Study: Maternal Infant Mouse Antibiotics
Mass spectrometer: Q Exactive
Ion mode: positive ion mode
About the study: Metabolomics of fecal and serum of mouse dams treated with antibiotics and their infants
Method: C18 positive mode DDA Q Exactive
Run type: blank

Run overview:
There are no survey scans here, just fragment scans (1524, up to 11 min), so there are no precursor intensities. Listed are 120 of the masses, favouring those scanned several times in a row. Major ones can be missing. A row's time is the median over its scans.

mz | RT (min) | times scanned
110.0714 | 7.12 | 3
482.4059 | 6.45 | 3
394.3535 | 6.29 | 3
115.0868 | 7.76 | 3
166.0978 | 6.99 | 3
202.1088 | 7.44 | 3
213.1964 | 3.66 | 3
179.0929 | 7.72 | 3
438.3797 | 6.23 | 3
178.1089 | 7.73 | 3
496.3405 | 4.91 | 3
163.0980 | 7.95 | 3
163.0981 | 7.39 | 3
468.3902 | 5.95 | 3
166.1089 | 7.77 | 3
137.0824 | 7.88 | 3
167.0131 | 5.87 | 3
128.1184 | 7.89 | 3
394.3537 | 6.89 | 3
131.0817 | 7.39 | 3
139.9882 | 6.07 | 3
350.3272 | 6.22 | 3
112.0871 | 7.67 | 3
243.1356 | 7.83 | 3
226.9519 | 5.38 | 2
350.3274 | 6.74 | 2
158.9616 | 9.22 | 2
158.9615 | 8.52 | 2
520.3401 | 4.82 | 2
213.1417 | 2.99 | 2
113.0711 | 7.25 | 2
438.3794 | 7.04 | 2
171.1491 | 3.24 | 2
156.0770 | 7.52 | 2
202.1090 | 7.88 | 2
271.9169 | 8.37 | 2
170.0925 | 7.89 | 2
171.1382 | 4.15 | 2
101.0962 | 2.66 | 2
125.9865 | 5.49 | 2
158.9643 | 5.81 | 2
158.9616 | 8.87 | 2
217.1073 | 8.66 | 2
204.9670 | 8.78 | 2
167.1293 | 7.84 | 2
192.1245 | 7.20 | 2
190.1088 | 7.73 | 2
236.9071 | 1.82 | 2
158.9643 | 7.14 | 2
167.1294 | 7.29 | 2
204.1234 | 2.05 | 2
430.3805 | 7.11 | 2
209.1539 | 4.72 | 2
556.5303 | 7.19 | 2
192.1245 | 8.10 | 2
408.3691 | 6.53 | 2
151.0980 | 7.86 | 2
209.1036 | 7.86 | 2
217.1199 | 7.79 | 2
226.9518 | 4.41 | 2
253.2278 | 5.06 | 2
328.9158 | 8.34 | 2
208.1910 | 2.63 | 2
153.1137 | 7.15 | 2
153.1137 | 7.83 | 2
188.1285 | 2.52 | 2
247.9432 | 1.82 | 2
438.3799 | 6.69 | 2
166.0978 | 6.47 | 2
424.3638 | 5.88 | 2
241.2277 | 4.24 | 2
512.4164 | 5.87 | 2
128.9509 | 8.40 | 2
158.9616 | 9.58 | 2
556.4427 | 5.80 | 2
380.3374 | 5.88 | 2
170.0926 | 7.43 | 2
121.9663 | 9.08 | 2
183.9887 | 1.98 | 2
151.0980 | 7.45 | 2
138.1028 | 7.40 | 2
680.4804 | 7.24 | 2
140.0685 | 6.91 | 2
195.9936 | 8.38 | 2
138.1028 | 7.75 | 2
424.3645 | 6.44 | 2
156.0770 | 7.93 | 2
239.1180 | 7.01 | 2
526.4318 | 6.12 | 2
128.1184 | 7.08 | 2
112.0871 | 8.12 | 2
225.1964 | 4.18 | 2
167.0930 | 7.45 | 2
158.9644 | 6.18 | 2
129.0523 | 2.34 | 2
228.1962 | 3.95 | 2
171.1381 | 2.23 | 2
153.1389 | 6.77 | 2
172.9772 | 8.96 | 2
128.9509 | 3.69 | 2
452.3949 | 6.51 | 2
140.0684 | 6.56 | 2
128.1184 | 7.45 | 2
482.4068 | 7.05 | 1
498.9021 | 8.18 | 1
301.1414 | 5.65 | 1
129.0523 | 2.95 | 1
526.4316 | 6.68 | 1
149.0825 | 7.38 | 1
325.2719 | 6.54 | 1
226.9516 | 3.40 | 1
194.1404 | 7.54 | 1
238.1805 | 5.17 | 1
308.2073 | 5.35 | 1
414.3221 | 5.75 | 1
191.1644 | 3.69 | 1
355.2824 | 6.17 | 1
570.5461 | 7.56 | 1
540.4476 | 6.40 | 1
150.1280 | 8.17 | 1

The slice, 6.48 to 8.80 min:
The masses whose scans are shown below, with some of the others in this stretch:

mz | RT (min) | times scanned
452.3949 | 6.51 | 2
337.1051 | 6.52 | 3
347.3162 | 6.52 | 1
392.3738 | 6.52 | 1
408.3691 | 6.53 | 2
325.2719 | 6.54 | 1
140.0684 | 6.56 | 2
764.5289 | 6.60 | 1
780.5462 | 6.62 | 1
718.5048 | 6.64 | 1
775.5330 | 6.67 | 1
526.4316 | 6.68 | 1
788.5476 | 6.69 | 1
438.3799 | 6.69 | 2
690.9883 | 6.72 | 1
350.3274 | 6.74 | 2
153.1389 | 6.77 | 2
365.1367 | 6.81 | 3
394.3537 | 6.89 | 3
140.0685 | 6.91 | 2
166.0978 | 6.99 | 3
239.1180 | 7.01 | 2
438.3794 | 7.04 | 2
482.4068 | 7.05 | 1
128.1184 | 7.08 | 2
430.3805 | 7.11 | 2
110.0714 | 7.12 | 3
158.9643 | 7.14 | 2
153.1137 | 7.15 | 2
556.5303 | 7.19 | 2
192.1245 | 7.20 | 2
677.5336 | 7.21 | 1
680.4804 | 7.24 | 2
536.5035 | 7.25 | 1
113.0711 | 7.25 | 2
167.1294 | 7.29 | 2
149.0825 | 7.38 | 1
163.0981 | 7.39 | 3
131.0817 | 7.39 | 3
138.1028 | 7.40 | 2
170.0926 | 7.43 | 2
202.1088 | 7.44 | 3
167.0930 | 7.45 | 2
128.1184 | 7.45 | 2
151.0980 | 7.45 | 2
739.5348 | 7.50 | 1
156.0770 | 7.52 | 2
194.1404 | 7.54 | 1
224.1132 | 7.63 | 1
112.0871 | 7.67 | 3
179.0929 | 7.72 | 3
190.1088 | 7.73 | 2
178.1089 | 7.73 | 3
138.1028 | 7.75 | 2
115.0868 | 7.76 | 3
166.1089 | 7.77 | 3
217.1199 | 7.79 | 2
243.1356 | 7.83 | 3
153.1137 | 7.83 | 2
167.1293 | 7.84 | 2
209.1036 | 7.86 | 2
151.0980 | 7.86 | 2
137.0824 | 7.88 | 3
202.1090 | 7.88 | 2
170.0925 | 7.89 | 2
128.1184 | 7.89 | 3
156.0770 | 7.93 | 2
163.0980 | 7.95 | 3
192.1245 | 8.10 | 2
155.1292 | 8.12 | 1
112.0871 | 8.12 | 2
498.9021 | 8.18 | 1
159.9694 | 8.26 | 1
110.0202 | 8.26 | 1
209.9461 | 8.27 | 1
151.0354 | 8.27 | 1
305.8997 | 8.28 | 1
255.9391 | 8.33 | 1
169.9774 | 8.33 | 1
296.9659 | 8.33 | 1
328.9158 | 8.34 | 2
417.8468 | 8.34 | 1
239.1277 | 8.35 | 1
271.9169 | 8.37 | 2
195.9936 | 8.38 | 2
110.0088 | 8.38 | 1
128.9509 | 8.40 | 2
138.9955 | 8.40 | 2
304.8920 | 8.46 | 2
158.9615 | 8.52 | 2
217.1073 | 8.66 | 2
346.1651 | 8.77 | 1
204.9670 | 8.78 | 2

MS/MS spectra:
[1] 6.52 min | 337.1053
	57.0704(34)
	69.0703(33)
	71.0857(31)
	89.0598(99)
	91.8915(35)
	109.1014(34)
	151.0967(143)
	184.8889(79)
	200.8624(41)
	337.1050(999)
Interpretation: Ion formula probably C18H18NaO5+. This scan alone may not settle the call.

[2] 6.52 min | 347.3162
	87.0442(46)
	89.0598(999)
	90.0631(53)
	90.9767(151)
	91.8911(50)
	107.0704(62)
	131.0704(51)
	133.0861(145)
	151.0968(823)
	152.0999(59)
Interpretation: Peaks explained: 151.0968 C6H15O4+, 131.0704 C6H11O3+, 107.0704 C4H11O3+. Likely 2-[2-(2-tetradecoxyethoxy)ethoxy]ethanol, CCCCCCCCCCCCCCOCCOCCOCCO or a close isomer (C20H42O4, [M+H]+). (p = 0.74) Likely class: Organooxygen compounds.

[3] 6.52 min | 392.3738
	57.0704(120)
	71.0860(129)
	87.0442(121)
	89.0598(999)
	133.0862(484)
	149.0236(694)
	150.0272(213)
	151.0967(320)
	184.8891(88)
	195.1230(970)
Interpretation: Fragments: 151.0967 C6H15O4+, 71.0860 C5H11+. Tentatively 2-[2-(2-hexadecoxyethoxy)ethoxy]ethanol, CCCCCCCCCCCCCCCCOCCOCCOCCO or a related isomer (C22H46O4, [M+NH4]+). (p = 0.54)

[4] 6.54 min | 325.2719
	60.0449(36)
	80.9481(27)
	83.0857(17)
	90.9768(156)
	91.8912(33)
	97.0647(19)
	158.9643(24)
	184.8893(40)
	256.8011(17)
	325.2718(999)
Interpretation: Ion formula probably C18H38NaO3+. Another ion of the same compound would help confirm this.

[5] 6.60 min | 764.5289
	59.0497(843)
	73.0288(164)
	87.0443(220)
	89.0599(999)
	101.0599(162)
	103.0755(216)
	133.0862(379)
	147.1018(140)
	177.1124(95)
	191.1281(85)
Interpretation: Fragments with one fitting formula: 133.0862 C6H13O3+, 103.0755 C5H11O2+, 89.0599 C4H9O2+, 87.0443 C4H7O2+, 59.0497 C3H7O+.

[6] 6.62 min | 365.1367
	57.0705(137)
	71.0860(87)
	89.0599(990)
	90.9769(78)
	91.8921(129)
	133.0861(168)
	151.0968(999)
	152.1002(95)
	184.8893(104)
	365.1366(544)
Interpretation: Tentatively Di(propylene glycol) dibenzoate, CC(COCC(C)OC(=O)c1ccccc1)OC(=O)c1ccccc1 (C20H22O5, [M+Na]+). Another ion of the same compound would help confirm this. (p = 0.57)

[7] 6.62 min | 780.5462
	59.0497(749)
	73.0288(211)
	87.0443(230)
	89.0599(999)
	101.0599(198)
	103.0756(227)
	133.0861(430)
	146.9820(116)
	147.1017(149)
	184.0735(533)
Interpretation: Fragments with one fitting formula: 133.0861 C6H13O3+, 103.0756 C5H11O2+, 89.0599 C4H9O2+, 87.0443 C4H7O2+, 59.0497 C3H7O+.

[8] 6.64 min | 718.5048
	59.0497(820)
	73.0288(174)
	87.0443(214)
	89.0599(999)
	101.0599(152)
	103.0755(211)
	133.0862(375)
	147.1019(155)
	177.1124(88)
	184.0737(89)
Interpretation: Tentative formulas, best first: C38H73NO9P+ 0.27. Fragments with one fitting formula: 133.0862 C6H13O3+, 103.0755 C5H11O2+, 89.0599 C4H9O2+, 87.0443 C4H7O2+, 59.0497 C3H7O+.

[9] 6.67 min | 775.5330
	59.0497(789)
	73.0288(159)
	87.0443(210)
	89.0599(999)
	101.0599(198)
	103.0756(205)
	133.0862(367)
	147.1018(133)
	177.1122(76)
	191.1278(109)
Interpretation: Fragments with one fitting formula: 133.0862 C6H13O3+, 103.0756 C5H11O2+, 89.0599 C4H9O2+, 87.0443 C4H7O2+, 59.0497 C3H7O+.

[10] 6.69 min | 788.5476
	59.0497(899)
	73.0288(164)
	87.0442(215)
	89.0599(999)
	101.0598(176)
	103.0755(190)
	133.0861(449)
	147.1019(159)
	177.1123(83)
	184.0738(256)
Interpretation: Fragments with one fitting formula: 133.0861 C6H13O3+, 103.0755 C5H11O2+, 89.0599 C4H9O2+, 87.0442 C4H7O2+, 59.0497 C3H7O+.

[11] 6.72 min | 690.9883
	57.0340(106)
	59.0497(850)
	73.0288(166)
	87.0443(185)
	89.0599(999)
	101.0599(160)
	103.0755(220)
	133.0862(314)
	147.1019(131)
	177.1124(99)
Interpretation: Fragments with one fitting formula: 133.0862 C6H13O3+, 103.0755 C5H11O2+, 89.0599 C4H9O2+, 87.0443 C4H7O2+, 59.0497 C3H7O+.

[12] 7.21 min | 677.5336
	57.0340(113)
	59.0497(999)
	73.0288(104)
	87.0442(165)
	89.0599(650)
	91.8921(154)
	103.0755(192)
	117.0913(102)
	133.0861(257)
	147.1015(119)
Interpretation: Ion formula probably C39H74NaO7+.

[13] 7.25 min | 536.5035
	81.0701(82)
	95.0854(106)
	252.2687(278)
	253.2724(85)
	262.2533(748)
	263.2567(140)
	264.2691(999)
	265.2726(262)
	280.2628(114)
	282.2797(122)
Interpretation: Assigned product ions: 264.2691 C18H34N+, 262.2533 C18H32N+, 252.2687 C17H34N+. [M+H]+ of Cer 34:2;O2, C34H65NO3 (rule-based lipid annotation).

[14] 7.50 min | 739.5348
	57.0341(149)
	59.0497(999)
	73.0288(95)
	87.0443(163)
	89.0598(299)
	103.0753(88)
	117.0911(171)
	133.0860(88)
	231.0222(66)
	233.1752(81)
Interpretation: Composition C40H76NaO10+; not identified further. Another ion of the same compound would help confirm this. (p = 0.91)

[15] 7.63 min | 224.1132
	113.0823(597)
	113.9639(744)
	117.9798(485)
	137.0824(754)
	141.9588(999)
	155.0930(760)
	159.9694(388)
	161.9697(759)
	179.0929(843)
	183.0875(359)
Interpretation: Fragments with one fitting formula: 155.0930 C6H11N4O+, 137.0824 C6H9N4+, 113.0823 C4H9N4+.

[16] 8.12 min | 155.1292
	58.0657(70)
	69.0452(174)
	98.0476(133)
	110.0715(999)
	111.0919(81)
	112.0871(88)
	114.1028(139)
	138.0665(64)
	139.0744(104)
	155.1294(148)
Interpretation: Assigned ions: 114.1028 C5H12N3+, 110.0715 C5H8N3+, 69.0452 C3H5N2+. Composition C7H15N4+; not identified further. (p = 1.00)

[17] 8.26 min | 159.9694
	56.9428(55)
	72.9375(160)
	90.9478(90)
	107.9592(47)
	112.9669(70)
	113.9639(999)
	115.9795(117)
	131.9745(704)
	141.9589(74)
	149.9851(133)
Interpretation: Reads as inorganic or metal-containing ion. (p = 0.80)

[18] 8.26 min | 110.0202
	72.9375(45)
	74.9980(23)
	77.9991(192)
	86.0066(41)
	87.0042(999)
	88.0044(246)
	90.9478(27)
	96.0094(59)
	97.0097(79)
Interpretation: Reads as inorganic or metal-containing ion. This scan alone may not settle the call. (p = 0.89)

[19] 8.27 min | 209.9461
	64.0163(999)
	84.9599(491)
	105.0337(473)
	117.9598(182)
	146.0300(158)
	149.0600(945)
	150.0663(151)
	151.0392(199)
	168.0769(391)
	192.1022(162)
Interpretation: Not annotated.

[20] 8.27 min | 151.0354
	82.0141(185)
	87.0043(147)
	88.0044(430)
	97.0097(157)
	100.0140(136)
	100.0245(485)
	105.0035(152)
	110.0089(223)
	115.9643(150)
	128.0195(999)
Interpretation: Probably not a sample metabolite as such: magnesium adduct ion, MgC5H7N2O2+. This scan alone may not settle the call. (p = 0.77)

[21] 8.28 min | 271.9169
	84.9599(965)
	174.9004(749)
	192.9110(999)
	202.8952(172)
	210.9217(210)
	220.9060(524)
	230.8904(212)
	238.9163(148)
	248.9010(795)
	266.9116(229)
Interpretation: Reads as inorganic or metal-containing ion. (p = 0.80)

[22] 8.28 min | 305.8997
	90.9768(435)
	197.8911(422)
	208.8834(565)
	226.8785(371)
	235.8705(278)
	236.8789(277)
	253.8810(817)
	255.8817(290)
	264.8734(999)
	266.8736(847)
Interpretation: Reads as inorganic or metal-containing ion. (p = 0.80)

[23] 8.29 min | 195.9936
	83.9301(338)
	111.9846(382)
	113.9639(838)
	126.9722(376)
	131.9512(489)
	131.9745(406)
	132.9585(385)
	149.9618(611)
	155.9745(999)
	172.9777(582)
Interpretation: Reads as inorganic or metal-containing ion. (p = 0.80)

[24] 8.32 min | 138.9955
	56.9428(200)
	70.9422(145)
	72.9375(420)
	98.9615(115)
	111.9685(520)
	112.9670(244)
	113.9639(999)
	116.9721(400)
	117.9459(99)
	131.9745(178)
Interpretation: Reads as inorganic or metal-containing ion. (p = 0.80)

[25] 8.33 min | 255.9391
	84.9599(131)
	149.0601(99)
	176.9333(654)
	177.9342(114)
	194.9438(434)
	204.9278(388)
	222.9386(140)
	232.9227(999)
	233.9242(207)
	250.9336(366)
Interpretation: Reads as inorganic or metal-containing ion. (p = 0.80)

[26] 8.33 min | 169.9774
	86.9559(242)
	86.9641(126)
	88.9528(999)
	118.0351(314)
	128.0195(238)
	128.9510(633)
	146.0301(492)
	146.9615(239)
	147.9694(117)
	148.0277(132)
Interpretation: Probably not a sample metabolite as such: iron adduct ion, FeC4H6N2O2+. This scan alone may not settle the call. (p = 0.95)

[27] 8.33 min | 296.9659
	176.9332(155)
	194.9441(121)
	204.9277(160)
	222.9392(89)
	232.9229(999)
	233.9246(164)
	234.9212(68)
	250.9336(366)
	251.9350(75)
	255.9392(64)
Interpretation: Reads as inorganic or metal-containing ion. (p = 0.80)

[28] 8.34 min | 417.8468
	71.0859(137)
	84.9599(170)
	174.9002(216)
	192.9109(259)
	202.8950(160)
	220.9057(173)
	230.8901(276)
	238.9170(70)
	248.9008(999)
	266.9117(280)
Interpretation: Reads as inorganic or metal-containing ion. (p = 0.80)

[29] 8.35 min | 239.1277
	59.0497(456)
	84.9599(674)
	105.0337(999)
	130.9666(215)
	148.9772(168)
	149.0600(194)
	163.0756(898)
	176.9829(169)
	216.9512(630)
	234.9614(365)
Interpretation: Ion C13H19O4+, likely [M+H]+ of C13H18O4; structure open. This scan alone may not settle the call. (p = 0.73)

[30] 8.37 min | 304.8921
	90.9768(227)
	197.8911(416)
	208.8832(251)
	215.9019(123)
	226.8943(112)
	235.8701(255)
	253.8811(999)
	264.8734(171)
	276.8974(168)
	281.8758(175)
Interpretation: Reads as inorganic or metal-containing ion. (p = 0.80)

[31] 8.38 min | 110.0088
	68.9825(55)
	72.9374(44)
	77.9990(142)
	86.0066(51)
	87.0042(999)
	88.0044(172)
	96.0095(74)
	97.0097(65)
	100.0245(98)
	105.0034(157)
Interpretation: Probably not a sample metabolite as such: magnesium adduct ion, MgC3H4NO2+. (p = 0.94)

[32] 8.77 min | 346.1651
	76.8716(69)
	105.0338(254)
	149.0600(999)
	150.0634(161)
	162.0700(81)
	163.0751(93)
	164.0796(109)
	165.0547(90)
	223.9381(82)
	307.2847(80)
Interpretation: Assigned product ions: 165.0547 C9H9O3+, 163.0751 C10H11O2+, 149.0600 C9H9O2+, 105.0338 C7H5O+. Ion C19H24NO5+, likely [M+NH4]+ of C19H20O5; structure open. (p = 0.92).
Ranked candidates for C19H20O5 [M+NH4]+:
- 3-(2-benzoyloxyethoxy)propyl benzoate, O=C(OCCCOCCOC(=O)c1ccccc1)c1ccccc1 (29%)
- 2-(2-benzoyloxypropoxy)ethyl benzoate, CC(COCCOC(=O)c1ccccc1)OC(=O)c1ccccc1 (20%)
- 2-(1-benzoyloxypropan-2-yloxy)ethyl benzoate, CC(COC(=O)c1ccccc1)OCCOC(=O)c1ccccc1 (6%)
- none of these (45%)

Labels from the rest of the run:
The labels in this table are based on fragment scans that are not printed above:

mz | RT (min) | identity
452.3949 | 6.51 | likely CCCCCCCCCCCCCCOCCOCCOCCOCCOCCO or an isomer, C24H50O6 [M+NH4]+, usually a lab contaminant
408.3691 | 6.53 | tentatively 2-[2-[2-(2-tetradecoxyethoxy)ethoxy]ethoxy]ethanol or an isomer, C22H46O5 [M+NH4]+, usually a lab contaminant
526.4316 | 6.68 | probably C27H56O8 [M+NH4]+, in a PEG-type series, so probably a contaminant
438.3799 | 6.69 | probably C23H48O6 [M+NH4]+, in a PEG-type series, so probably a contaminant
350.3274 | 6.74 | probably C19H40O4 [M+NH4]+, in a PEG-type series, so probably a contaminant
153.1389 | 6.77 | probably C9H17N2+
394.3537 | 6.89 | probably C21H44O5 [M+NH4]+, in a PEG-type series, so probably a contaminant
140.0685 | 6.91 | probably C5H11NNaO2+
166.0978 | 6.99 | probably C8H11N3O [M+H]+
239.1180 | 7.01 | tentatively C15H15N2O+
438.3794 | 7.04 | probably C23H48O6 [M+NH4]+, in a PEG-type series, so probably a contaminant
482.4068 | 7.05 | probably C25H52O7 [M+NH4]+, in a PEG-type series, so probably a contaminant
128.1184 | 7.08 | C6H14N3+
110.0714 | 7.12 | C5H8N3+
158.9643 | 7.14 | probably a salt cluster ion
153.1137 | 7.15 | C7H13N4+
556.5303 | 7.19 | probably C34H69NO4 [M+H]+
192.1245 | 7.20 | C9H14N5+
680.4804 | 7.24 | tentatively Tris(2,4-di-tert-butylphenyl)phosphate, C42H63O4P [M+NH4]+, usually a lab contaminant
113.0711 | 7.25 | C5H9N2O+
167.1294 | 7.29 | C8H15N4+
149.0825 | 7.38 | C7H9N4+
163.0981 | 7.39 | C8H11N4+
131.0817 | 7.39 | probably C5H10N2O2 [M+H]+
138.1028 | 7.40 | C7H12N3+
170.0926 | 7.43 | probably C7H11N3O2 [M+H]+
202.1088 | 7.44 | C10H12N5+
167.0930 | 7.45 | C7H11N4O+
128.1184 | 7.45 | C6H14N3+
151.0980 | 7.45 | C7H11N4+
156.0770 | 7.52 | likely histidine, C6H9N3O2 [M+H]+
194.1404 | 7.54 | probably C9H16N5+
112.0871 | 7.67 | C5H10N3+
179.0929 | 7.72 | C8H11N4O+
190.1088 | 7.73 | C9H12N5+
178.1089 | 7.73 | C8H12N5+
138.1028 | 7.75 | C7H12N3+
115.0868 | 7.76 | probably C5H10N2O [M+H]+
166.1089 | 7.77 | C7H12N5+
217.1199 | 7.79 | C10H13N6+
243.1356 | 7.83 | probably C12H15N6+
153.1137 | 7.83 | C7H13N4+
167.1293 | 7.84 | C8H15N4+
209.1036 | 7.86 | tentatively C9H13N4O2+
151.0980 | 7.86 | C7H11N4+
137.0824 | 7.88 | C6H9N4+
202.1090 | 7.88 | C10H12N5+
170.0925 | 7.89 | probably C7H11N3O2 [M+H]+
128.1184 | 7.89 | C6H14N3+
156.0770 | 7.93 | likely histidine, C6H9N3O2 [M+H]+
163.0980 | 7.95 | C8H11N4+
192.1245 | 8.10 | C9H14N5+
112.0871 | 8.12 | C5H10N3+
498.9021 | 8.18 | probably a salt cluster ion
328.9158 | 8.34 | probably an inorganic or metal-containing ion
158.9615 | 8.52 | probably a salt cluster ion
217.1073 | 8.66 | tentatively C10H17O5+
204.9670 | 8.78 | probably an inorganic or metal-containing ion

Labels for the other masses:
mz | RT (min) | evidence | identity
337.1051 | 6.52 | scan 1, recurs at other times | tentatively C18H18NaO5+ (perhaps background, or a peak's tail)
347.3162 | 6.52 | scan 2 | likely 2-[2-(2-tetradecoxyethoxy)ethoxy]ethanol or an isomer, C20H42O4 [M+H]+, usually a lab contaminant
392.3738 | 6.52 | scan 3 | tentatively 2-[2-(2-hexadecoxyethoxy)ethoxy]ethanol or an isomer, C22H46O4 [M+NH4]+, usually a lab contaminant
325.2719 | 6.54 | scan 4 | tentatively C18H38NaO3+
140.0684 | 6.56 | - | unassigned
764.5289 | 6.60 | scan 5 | unassigned
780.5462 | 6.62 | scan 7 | unassigned
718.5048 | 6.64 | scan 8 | unassigned
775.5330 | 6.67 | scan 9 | unassigned
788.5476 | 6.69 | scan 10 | unassigned
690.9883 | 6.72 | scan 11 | unassigned
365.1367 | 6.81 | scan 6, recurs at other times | tentatively Di(propylene glycol) dibenzoate, C20H22O5 [M+Na]+, usually a lab contaminant (perhaps background, or a peak's tail)
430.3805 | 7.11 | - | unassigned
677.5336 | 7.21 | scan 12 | tentatively C39H74NaO7+
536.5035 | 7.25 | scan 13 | Cer 34:2;O2, C34H65NO3 [M+H]+
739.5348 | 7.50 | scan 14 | probably C40H76NaO10+
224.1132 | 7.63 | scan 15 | unassigned
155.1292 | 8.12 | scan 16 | C7H15N4+
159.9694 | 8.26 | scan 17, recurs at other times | probably an inorganic or metal-containing ion (perhaps background, or a peak's tail)
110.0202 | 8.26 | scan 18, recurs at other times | probably an inorganic or metal-containing ion (perhaps background, or a peak's tail)
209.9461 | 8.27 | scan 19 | unassigned
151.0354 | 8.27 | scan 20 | probably a magnesium adduct ion
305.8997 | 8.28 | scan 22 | probably an inorganic or metal-containing ion
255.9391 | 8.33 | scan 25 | probably an inorganic or metal-containing ion
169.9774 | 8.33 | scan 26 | probably an iron adduct ion
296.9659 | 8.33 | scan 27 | probably an inorganic or metal-containing ion
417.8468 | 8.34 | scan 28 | probably an inorganic or metal-containing ion
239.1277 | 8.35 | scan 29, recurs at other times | probably C13H18O4 [M+H]+ (perhaps background, or a peak's tail)
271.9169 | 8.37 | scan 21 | probably an inorganic or metal-containing ion
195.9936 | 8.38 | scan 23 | probably an inorganic or metal-containing ion
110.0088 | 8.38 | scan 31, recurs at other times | probably a magnesium adduct ion (perhaps background, or a peak's tail)
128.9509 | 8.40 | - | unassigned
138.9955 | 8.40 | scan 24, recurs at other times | probably an inorganic or metal-containing ion (perhaps background, or a peak's tail)
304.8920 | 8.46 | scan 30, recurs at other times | probably an inorganic or metal-containing ion (perhaps background, or a peak's tail)
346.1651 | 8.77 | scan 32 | probably C19H20O5 [M+NH4]+